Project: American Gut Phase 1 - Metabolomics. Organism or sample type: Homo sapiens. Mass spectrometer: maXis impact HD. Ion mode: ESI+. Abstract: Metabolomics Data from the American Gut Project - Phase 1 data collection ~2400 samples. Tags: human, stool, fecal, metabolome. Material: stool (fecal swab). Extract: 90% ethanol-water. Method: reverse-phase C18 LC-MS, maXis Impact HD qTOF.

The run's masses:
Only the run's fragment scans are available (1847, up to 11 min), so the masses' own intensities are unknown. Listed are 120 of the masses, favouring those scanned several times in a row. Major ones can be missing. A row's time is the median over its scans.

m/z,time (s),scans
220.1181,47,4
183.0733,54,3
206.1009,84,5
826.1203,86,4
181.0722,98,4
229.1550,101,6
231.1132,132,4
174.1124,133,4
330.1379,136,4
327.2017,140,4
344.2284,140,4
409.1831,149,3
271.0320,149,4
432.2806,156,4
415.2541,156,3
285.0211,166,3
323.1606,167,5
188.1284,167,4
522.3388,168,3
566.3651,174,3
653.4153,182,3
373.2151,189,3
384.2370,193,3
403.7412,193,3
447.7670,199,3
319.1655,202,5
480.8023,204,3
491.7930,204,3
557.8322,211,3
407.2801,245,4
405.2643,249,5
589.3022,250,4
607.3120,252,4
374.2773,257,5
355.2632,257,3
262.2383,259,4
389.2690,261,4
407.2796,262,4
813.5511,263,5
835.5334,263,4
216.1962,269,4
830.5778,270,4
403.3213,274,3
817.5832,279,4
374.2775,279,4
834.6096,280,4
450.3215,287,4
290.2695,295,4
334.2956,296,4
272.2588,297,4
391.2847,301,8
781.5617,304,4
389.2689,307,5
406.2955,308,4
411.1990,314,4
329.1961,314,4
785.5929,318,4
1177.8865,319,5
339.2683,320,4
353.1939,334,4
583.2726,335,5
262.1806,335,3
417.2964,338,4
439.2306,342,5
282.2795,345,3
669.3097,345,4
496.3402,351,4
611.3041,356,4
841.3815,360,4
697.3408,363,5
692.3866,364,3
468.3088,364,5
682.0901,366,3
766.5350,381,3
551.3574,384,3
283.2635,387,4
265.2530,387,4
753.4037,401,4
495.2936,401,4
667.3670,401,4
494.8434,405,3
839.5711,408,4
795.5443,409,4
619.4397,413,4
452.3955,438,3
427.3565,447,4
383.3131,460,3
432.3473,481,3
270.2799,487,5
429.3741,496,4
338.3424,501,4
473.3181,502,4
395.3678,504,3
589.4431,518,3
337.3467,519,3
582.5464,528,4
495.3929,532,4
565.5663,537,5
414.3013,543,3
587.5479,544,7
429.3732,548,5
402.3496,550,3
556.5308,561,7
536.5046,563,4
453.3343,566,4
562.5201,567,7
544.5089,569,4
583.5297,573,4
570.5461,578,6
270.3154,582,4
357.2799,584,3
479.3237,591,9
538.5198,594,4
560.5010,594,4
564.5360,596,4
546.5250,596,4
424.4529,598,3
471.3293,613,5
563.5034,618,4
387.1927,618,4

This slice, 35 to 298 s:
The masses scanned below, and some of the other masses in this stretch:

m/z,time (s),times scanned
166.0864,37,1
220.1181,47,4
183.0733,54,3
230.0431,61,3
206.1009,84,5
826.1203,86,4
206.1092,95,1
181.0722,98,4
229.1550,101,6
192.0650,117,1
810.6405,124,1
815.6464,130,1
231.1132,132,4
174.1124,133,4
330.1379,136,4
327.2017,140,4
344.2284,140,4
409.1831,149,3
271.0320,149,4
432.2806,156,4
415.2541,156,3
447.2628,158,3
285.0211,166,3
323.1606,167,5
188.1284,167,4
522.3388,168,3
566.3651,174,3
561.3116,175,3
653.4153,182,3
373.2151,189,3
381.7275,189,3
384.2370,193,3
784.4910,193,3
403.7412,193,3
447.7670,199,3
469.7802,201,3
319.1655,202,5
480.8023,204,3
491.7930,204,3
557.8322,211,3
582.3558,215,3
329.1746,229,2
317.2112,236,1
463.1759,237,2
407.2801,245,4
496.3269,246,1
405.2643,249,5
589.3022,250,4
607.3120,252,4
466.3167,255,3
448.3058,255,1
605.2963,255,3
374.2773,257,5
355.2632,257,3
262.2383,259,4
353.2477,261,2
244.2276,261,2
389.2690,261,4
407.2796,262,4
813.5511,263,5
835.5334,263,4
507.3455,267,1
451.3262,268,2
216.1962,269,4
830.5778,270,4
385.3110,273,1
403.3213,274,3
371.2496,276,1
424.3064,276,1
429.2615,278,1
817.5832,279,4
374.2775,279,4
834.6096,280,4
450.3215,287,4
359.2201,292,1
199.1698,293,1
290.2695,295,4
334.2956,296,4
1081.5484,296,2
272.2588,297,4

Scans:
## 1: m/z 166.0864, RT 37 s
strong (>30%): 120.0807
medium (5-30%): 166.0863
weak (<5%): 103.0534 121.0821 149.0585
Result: Level 2: Phenylalanine | C9H11NO2 | [M+H]+ | NC(Cc1ccccc1)C(=O)O.
Fragment ions: m/z 103.0534 C8H7+ (loss of CH5NO2); m/z 120.0807 C8H10N+ (loss of CH2O2); m/z 166.0863 precursor

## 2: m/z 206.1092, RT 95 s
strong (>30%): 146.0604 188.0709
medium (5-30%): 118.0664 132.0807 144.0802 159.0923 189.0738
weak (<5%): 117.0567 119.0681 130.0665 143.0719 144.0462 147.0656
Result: No annotation.

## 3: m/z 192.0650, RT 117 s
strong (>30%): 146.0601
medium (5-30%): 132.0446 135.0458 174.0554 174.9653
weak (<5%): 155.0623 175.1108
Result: [M+H]+ of C10H9NO3, probably (2-oxo-2,3-dihydro-1H-indol-3-yl)acetic acid, O=C(O)CC1C(O)=Nc2ccccc21. (p = 0.76).
Fragment ions: m/z 132.0446 C8H6NO+ (loss of C2H4O2); m/z 146.0601 C9H8NO+ (loss of CH2O2); m/z 174.0554 C10H8NO2+ (loss of H2O)
Candidates for C10H9NO3 [M+H]+, with the chance of each: (2-oxo-2,3-dihydro-1H-indol-3-yl)acetic acid, O=C(O)CC1C(O)=Nc2ccccc21, p=0.76; 4-hydroxy-1,2-dihydroquinoline-2-carboxylic acid, O=C(O)C1C=C(O)c2ccccc2N1, p=0.03; something else, p=0.21

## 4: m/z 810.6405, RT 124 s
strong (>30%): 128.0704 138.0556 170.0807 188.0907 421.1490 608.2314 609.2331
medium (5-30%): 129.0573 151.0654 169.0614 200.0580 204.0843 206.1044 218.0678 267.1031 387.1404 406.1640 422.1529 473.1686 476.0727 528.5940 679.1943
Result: Small ions: 169.0614 C7H9N2O3+, 138.0556 C7H8NO2+, 128.0704 C6H10NO2+.

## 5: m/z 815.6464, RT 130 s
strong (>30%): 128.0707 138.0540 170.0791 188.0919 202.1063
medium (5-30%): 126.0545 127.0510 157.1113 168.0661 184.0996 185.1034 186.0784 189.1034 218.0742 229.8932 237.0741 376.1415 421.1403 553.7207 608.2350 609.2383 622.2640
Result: Small ions: 168.0661 C8H10NO3+, 128.0707 C6H10NO2+.

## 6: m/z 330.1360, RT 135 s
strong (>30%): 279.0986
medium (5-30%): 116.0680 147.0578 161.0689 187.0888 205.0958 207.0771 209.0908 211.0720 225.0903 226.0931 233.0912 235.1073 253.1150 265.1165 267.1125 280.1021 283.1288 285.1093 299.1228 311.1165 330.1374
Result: Likely calcium adduct ion: CaC9H28N3O5S+. (p = 0.58)

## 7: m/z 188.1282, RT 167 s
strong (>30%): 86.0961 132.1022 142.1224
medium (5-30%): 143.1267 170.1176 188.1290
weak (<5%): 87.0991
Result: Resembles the [M+H]+ spectrum of N-acetyl-l-leucine (CC(O)=NC(CC(C)C)C(=O)O, m/z 174.1125); the precursor differs by +CH2. That gives C9H17NO3 ([M+H]+). Reads as one more CH2 (methylated form or homolog).
Fragment ions: m/z 86.0961 C5H12N+; m/z 132.1022 C6H14NO2+ (loss of C3H4O); m/z 142.1224 C8H16NO+ (loss of CH2O2); m/z 170.1176 C9H16NO2+ (loss of H2O); m/z 188.1290 precursor

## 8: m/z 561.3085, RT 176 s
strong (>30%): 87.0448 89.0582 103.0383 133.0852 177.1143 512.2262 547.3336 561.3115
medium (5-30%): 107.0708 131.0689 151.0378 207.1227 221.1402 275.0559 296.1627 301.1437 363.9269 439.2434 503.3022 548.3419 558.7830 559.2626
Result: Small ions: 107.0708 C4H11O3+.

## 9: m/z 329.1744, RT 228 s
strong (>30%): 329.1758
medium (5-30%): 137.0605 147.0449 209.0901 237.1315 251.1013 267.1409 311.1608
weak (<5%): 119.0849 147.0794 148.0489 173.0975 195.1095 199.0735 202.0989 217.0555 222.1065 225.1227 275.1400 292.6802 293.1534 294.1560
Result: Best ion formula, uncertain: C20H25O4+.

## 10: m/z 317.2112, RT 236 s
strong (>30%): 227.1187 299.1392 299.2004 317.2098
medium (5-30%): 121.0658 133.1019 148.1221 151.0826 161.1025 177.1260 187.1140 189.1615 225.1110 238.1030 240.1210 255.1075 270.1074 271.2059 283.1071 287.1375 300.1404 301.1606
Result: Best ion formula, uncertain: C20H29O3+. Much of the strong signal is not assigned to this ion.

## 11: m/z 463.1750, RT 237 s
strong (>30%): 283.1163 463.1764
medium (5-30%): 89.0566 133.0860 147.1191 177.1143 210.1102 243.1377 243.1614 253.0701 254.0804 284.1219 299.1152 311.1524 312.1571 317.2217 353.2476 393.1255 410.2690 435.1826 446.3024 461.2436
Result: Best ion formula, uncertain: C20H27N6O5S+. This scan alone may not settle the call. (p = 0.72).
Fragment ions: m/z 243.1377 C16H19O2+; m/z 243.1614 C14H19N4+; m/z 253.0701 C10H11N3O5+•; m/z 254.0804 C7H16N3O5S+; m/z 317.2217 C17H27N5O+•; m/z 393.1255 C20H19N5O2S+•; m/z 435.1826 C19H27N6O4S+ (loss of CO); m/z 463.1764 precursor
Candidates for C20H26N6O5S [M+H]+, with the chance of each: CCCc1nc(C)c2c(=O)[nH]c(-c3cc(S(=O)(=O)NCCNC=O)ccc3OCC)nn12 (in silico), p=0.13; something else, p=0.87

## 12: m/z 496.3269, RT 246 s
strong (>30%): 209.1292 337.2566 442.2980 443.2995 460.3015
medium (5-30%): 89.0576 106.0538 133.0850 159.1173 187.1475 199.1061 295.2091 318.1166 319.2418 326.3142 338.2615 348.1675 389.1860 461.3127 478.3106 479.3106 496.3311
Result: Composition C27H46NO7+; not identified further.

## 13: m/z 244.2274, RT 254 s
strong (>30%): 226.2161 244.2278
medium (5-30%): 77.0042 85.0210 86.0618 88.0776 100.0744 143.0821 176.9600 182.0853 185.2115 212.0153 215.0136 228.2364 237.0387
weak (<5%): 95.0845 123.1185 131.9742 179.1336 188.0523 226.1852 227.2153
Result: Ion C14H30NO2+, likely [M+H]+ of C14H29NO2; structure open. (p = 0.95).
Fragment ions: m/z 226.2161 C14H28NO+ (loss of H2O); m/z 244.2278 precursor
Candidates for C14H29NO2 [M+H]+, with the chance of each: CCCCCCC(O)CCCN1CCOCC1 (in silico), p=0.08; 10-morpholin-4-yldecan-1-ol, OCCCCCCCCCCN1CCOCC1 (in silico), p=0.03; something else, p=0.89

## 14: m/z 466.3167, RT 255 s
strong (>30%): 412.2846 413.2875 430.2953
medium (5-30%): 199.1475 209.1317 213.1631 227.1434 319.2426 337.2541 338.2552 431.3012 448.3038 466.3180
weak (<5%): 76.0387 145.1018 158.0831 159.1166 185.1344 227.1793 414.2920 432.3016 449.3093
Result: Level 2: glycocholic acid | C26H43NO6 | [M+H]+ | CC(CCC(=O)NCC(=O)O)C1CCC2C3C(O)CC4CC(O)CCC4(C)C3CC(O)C12C.
Fragment ions: m/z 159.1166 C12H15+; m/z 199.1475 C15H19+; m/z 227.1434 C16H19O+; m/z 227.1793 C17H23+; m/z 319.2426 C24H31+; m/z 337.2541 C24H33O+; m/z 412.2846 C26H38NO3+ (loss of 3 H2O); m/z 430.2953 C26H40NO4+ (loss of 2 H2O); m/z 466.3180 precursor

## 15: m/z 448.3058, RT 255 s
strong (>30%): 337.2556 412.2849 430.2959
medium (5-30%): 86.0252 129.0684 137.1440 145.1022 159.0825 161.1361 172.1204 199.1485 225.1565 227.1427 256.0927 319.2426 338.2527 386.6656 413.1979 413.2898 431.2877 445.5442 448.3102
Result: Elutes with scan 14, and together they fit one molecule, C26H43NO6, as [M+H]+ there and [M+H-H2O]+ here. The ion is then C26H42NO5+.
Fragment ions: m/z 145.1022 C11H13+; m/z 199.1485 C15H19+; m/z 227.1427 C16H19O+; m/z 319.2426 C24H31+; m/z 412.2849 C26H38NO3+ (loss of 2 H2O); m/z 430.2959 C26H40NO4+ (loss of H2O); m/z 448.3102 precursor
Candidates, with the chance of each: 7-oxo-glycolithocholate, CC(CCC(=O)NCC(=O)O)C1CCC2C3C(=O)CC4CC(O)CCC4(C)C3CCC12C as [M+H]+, p=0.07; CC(CCC(=O)NCC(=O)O)C1CCC2C3CC(O)C4CC(O)CCC4(C)C3CC(O)C12C as [M+H-H2O]+, p=0.03; something else, p=0.90

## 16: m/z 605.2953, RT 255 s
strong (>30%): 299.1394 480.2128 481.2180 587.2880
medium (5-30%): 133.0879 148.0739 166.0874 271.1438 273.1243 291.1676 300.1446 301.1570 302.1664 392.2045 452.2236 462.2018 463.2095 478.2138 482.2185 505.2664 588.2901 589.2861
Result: Ion C33H41N4O7+, likely [M+H]+ of C33H40N4O7; structure open. (p = 0.95).
Fragment ions: m/z 166.0874 C9H12NO2+; m/z 271.1438 C16H19N2O2+; m/z 273.1243 C15H17N2O3+; m/z 291.1676 C11H23N4O5+; m/z 299.1394 C17H19N2O3+; m/z 301.1570 C20H19N3+•; m/z 302.1664 C20H20N3+; m/z 452.2236 C30H30NO3+; m/z 462.2018 C26H28N3O5+; m/z 478.2138 C30H28N3O3+; m/z 480.2128 C26H30N3O6+; m/z 505.2664 C25H37N4O7+; m/z 587.2880 C33H39N4O6+ (loss of H2O)

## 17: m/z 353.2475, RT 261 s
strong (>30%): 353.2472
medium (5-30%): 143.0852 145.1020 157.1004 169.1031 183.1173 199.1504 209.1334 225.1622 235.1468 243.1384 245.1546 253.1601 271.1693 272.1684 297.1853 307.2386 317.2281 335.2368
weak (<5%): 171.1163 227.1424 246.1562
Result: Composition C24H33O2+; not identified further. Possibly formed in the source. (p = 1.00).
Fragment ions: m/z 143.0852 C11H11+; m/z 145.1020 C11H13+; m/z 157.1004 C12H13+; m/z 171.1163 C13H15+; m/z 183.1173 C14H15+; m/z 209.1334 C16H17+; m/z 227.1424 C16H19O+; m/z 243.1384 C16H19O2+; m/z 245.1546 C16H21O2+; m/z 271.1693 C18H23O2+ (loss of C6H10); m/z 297.1853 C20H25O2+ (loss of C4H8); m/z 335.2368 C24H31O+ (loss of H2O); m/z 353.2472 precursor

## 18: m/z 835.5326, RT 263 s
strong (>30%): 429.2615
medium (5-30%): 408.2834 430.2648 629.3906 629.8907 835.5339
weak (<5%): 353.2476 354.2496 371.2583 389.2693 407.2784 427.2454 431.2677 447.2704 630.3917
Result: Composition C48H76NaO10+; not identified further. (p = 1.00). Class: Steroids and steroid derivatives.
Fragment ions: m/z 353.2476 C24H33O2+; m/z 427.2454 C24H36NaO5+; m/z 429.2615 C24H38NaO5+; m/z 835.5339 precursor

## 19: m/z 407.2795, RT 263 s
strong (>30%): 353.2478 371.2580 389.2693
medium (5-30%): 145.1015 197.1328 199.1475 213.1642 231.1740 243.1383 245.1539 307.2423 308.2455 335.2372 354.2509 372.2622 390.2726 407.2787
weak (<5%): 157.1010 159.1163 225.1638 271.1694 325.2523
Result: C24H38O5, [M+H]+: 3-alpha-7-beta-12-keto or an isomer (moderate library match). CC(CCC(=O)O)C1CCC2C3C(O)CC4CC(O)CCC4(C)C3CC(=O)C12C.
Fragment ions: m/z 145.1015 C11H13+; m/z 157.1010 C12H13+; m/z 159.1163 C12H15+; m/z 197.1328 C15H17+; m/z 199.1475 C15H19+; m/z 213.1642 C16H21+; m/z 231.1740 C16H23O+; m/z 245.1539 C16H21O2+; m/z 307.2423 C23H31+; m/z 325.2523 C23H33O+; m/z 335.2372 C24H31O+; m/z 353.2478 C24H33O2+ (loss of 3 H2O); m/z 371.2580 C24H35O3+ (loss of 2 H2O); m/z 389.2693 C24H37O4+ (loss of H2O); m/z 407.2787 precursor

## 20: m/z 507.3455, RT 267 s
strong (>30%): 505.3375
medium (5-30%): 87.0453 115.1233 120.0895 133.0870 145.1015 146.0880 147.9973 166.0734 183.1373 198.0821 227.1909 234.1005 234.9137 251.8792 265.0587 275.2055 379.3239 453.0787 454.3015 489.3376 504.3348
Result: Small ions: 145.1015 C11H13+, 115.1233 C6H15N2+.

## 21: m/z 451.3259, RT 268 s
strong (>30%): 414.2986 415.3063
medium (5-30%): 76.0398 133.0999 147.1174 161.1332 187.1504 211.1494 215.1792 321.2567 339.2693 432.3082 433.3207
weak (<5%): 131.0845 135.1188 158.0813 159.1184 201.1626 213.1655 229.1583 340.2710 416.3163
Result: Formula candidates: C23H47O8+ 0.21. Mass differences fit 2 H2O to 415.3063. Small ions: 161.1332 C12H17+, 147.1174 C11H15+, 76.0398 C2H6NO2+.

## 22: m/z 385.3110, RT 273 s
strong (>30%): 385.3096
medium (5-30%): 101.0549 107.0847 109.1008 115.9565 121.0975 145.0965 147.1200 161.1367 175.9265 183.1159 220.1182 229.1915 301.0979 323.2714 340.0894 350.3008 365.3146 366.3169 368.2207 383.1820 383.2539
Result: Best ion formula, uncertain: C26H41O2+. This scan alone may not settle the call.

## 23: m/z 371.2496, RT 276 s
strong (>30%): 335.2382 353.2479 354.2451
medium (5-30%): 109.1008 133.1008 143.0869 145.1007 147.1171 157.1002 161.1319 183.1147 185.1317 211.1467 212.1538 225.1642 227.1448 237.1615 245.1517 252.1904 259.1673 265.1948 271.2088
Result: Small ions: 147.1171 C11H15+, 109.1008 C8H13+.

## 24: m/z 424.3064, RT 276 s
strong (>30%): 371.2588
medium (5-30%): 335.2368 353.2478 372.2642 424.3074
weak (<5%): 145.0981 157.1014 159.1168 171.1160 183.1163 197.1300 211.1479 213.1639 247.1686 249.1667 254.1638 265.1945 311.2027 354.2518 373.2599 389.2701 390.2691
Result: Likely 3-Dehydrocholic acid, CC(CCC(=O)O)C1CCC2C3C(O)CC4CC(=O)CCC4(C)C3CC(O)C12C or a close isomer (C24H38O5, [M+NH4]+). (p = 0.85).
Fragment ions: m/z 335.2368 C24H31O+; m/z 353.2478 C24H33O2+; m/z 371.2588 C24H35O3+ (loss of 2 H2O + NH3); m/z 389.2701 C24H37O4+ (loss of H2O + NH3); m/z 424.3074 precursor
Candidates for C24H38O5 [M+NH4]+, with the chance of each: 3-Dehydrocholic acid, CC(CCC(=O)O)C1CCC2C3C(O)CC4CC(=O)CCC4(C)C3CC(O)C12C, p=0.38; something else, p=0.62

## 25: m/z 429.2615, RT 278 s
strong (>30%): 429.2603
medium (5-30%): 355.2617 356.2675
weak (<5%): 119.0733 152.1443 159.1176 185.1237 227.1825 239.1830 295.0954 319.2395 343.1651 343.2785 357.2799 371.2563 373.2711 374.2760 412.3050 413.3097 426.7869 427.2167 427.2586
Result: Appears at about the same time as scan 24, and together they fit one molecule, C24H38O5, as [M+NH4]+ there and [M+Na]+ here. The ion is then C24H38NaO5+.
Fragment ions: m/z 159.1176 C12H15+; m/z 355.2617 C22H36NaO2+ (loss of C2H2O3); m/z 371.2563 C22H36NaO3+ (loss of C2H2O2); m/z 373.2711 C22H38NaO3+ (loss of C2O2); m/z 429.2603 precursor

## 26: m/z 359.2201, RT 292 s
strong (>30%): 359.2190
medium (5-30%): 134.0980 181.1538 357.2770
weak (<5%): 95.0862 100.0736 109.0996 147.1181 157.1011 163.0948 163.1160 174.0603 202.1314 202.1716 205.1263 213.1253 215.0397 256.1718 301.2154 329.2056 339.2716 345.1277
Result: Best ion formula, uncertain: C20H32NaO4+. Another ion of the same compound would help confirm this.

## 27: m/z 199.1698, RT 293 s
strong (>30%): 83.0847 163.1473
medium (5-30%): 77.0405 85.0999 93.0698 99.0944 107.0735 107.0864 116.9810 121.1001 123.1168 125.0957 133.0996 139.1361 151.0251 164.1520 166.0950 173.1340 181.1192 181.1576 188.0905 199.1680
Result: Composition C12H23O2+; not identified further.

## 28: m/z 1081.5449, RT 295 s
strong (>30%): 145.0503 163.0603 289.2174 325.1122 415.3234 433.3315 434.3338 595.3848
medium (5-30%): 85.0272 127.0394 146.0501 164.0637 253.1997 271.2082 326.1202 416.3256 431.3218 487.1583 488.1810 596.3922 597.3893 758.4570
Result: Composition C51H85O24+; not identified further. (p = 0.99). Class: Steroids and steroid derivatives.
Fragment ions: m/z 127.0394 C6H7O3+; m/z 145.0503 C6H9O4+; m/z 163.0603 C6H11O5+; m/z 289.2174 C19H29O2+; m/z 433.3315 C27H45O4+; m/z 595.3848 C33H55O9+; m/z 596.3922 C33H56O9+•

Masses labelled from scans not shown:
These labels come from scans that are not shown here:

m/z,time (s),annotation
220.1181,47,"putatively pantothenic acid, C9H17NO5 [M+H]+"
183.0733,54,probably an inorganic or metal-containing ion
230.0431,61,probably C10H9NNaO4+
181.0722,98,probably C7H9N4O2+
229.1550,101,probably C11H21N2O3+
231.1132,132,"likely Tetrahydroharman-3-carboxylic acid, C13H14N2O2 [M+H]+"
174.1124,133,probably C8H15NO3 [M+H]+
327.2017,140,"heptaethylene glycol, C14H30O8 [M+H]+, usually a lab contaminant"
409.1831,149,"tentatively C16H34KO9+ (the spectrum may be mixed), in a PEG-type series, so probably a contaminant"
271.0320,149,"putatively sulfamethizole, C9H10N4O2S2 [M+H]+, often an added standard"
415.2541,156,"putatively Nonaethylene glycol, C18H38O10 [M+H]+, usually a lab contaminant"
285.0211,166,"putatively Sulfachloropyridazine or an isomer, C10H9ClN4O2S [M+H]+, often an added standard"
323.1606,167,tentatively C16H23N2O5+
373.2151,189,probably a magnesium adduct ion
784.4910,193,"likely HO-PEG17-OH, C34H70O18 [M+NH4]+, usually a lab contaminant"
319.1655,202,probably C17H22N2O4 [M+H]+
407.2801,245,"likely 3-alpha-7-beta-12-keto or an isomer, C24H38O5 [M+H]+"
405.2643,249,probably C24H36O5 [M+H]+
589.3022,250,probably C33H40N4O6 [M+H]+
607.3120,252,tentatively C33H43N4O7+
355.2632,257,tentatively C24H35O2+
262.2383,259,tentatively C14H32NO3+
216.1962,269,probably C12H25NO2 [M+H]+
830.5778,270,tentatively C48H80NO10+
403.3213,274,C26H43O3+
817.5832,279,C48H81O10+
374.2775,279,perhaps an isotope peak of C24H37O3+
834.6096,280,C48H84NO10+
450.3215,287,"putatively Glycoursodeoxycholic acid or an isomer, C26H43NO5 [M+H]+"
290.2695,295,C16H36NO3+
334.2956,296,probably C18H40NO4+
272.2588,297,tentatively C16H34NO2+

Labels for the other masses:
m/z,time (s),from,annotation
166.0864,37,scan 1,"putatively Phenylalanine, C9H11NO2 [M+H]+"
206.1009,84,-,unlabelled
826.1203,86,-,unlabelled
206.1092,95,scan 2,unlabelled
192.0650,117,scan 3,"likely (2-oxo-2,3-dihydro-1H-indol-3-yl)acetic acid, C10H9NO3 [M+H]+"
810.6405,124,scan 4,unlabelled
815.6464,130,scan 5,unlabelled
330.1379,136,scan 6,probably a calcium adduct ion
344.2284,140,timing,"probably [M+NH4]+ of the molecule that gives 327.2017 (heptaethylene glycol), usually a lab contaminant"
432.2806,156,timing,"probably [M+NH4]+ of the molecule that gives 415.2541 (putatively Nonaethylene glycol), usually a lab contaminant"
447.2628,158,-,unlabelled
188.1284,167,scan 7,probably C9H17NO3 [M+H]+
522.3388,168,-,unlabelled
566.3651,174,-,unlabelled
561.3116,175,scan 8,unlabelled
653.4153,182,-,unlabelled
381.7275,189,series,"probably an ethoxylated polymer, in a series with steps of C2H4O"
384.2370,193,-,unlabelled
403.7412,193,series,"probably an ethoxylated polymer, in a series with steps of C2H4O"
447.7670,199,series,"probably an ethoxylated polymer, in a series with steps of C2H4O"
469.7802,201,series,"probably an ethoxylated polymer, in a series with steps of C2H4O"
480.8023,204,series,"probably an ethoxylated polymer, in a series with steps of C2H4O"
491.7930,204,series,"probably an ethoxylated polymer, in a series with steps of C2H4O"
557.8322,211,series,"probably an ethoxylated polymer, in a series with steps of C2H4O"
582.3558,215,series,"probably an ethoxylated polymer, in a series with steps of C2H4O"
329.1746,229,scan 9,tentatively C20H25O4+
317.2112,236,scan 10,tentatively C20H29O3+ (the spectrum may be mixed)
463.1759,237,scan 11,tentatively C20H27N6O5S+
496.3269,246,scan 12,probably C27H46NO7+
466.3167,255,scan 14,"putatively glycocholic acid, C26H43NO6 [M+H]+"
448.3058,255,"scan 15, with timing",probably [M+H-H2O]+ of the molecule that gives 466.3167 (putatively glycocholic acid)
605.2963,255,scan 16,probably C33H40N4O7 [M+H]+
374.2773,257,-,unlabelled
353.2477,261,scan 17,C24H33O2+
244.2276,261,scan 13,probably C14H29NO2 [M+H]+
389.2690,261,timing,probably [M+H-H2O]+ of the molecule that gives 407.2796 (tentatively 3-alpha-7-beta-12-keto or an isomer)
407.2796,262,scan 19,"tentatively 3-alpha-7-beta-12-keto or an isomer, C24H38O5 [M+H]+"
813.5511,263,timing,probably [2M+H]+ of the molecule that gives 407.2796 (tentatively 3-alpha-7-beta-12-keto or an isomer)
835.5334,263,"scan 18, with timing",probably [2M+Na]+ of the molecule that gives 407.2796 (tentatively 3-alpha-7-beta-12-keto or an isomer)
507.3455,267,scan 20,unlabelled
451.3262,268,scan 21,unlabelled
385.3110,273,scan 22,tentatively C26H41O2+
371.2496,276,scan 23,unlabelled
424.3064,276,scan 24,"likely 3-Dehydrocholic acid or an isomer, C24H38O5 [M+NH4]+"
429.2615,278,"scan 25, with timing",probably [M+Na]+ of the molecule that gives 424.3064 (likely 3-Dehydrocholic acid or an isomer)
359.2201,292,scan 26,tentatively C20H32NaO4+
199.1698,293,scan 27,probably C12H23O2+
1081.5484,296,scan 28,C51H85O24+

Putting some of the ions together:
- At 140 s, 2 masses probably come from one molecule, heptaethylene glycol (C14H30O8), usually a lab contaminant: 327.2017 [M+H]+ and 344.2284 [M+NH4]+.
- At 156 s, 2 masses probably come from one molecule, putatively Nonaethylene glycol (C18H38O10), usually a lab contaminant: 415.2541 [M+H]+ and 432.2806 [M+NH4]+.
- At 255 s, 2 masses probably come from one molecule, putatively glycocholic acid (C26H43NO6): 466.3167 [M+H]+ and 448.3058 [M+H-H2O]+.
- At 262 s, 4 masses probably come from one molecule, tentatively 3-alpha-7-beta-12-keto or an isomer (C24H38O5): 407.2796 [M+H]+, 389.2690 [M+H-H2O]+, 813.5511 [2M+H]+ and 835.5334 [2M+Na]+.
- At 276 s, 2 masses probably come from one molecule, likely 3-Dehydrocholic acid or an isomer (C24H38O5): 424.3064 [M+NH4]+ and 429.2615 [M+Na]+.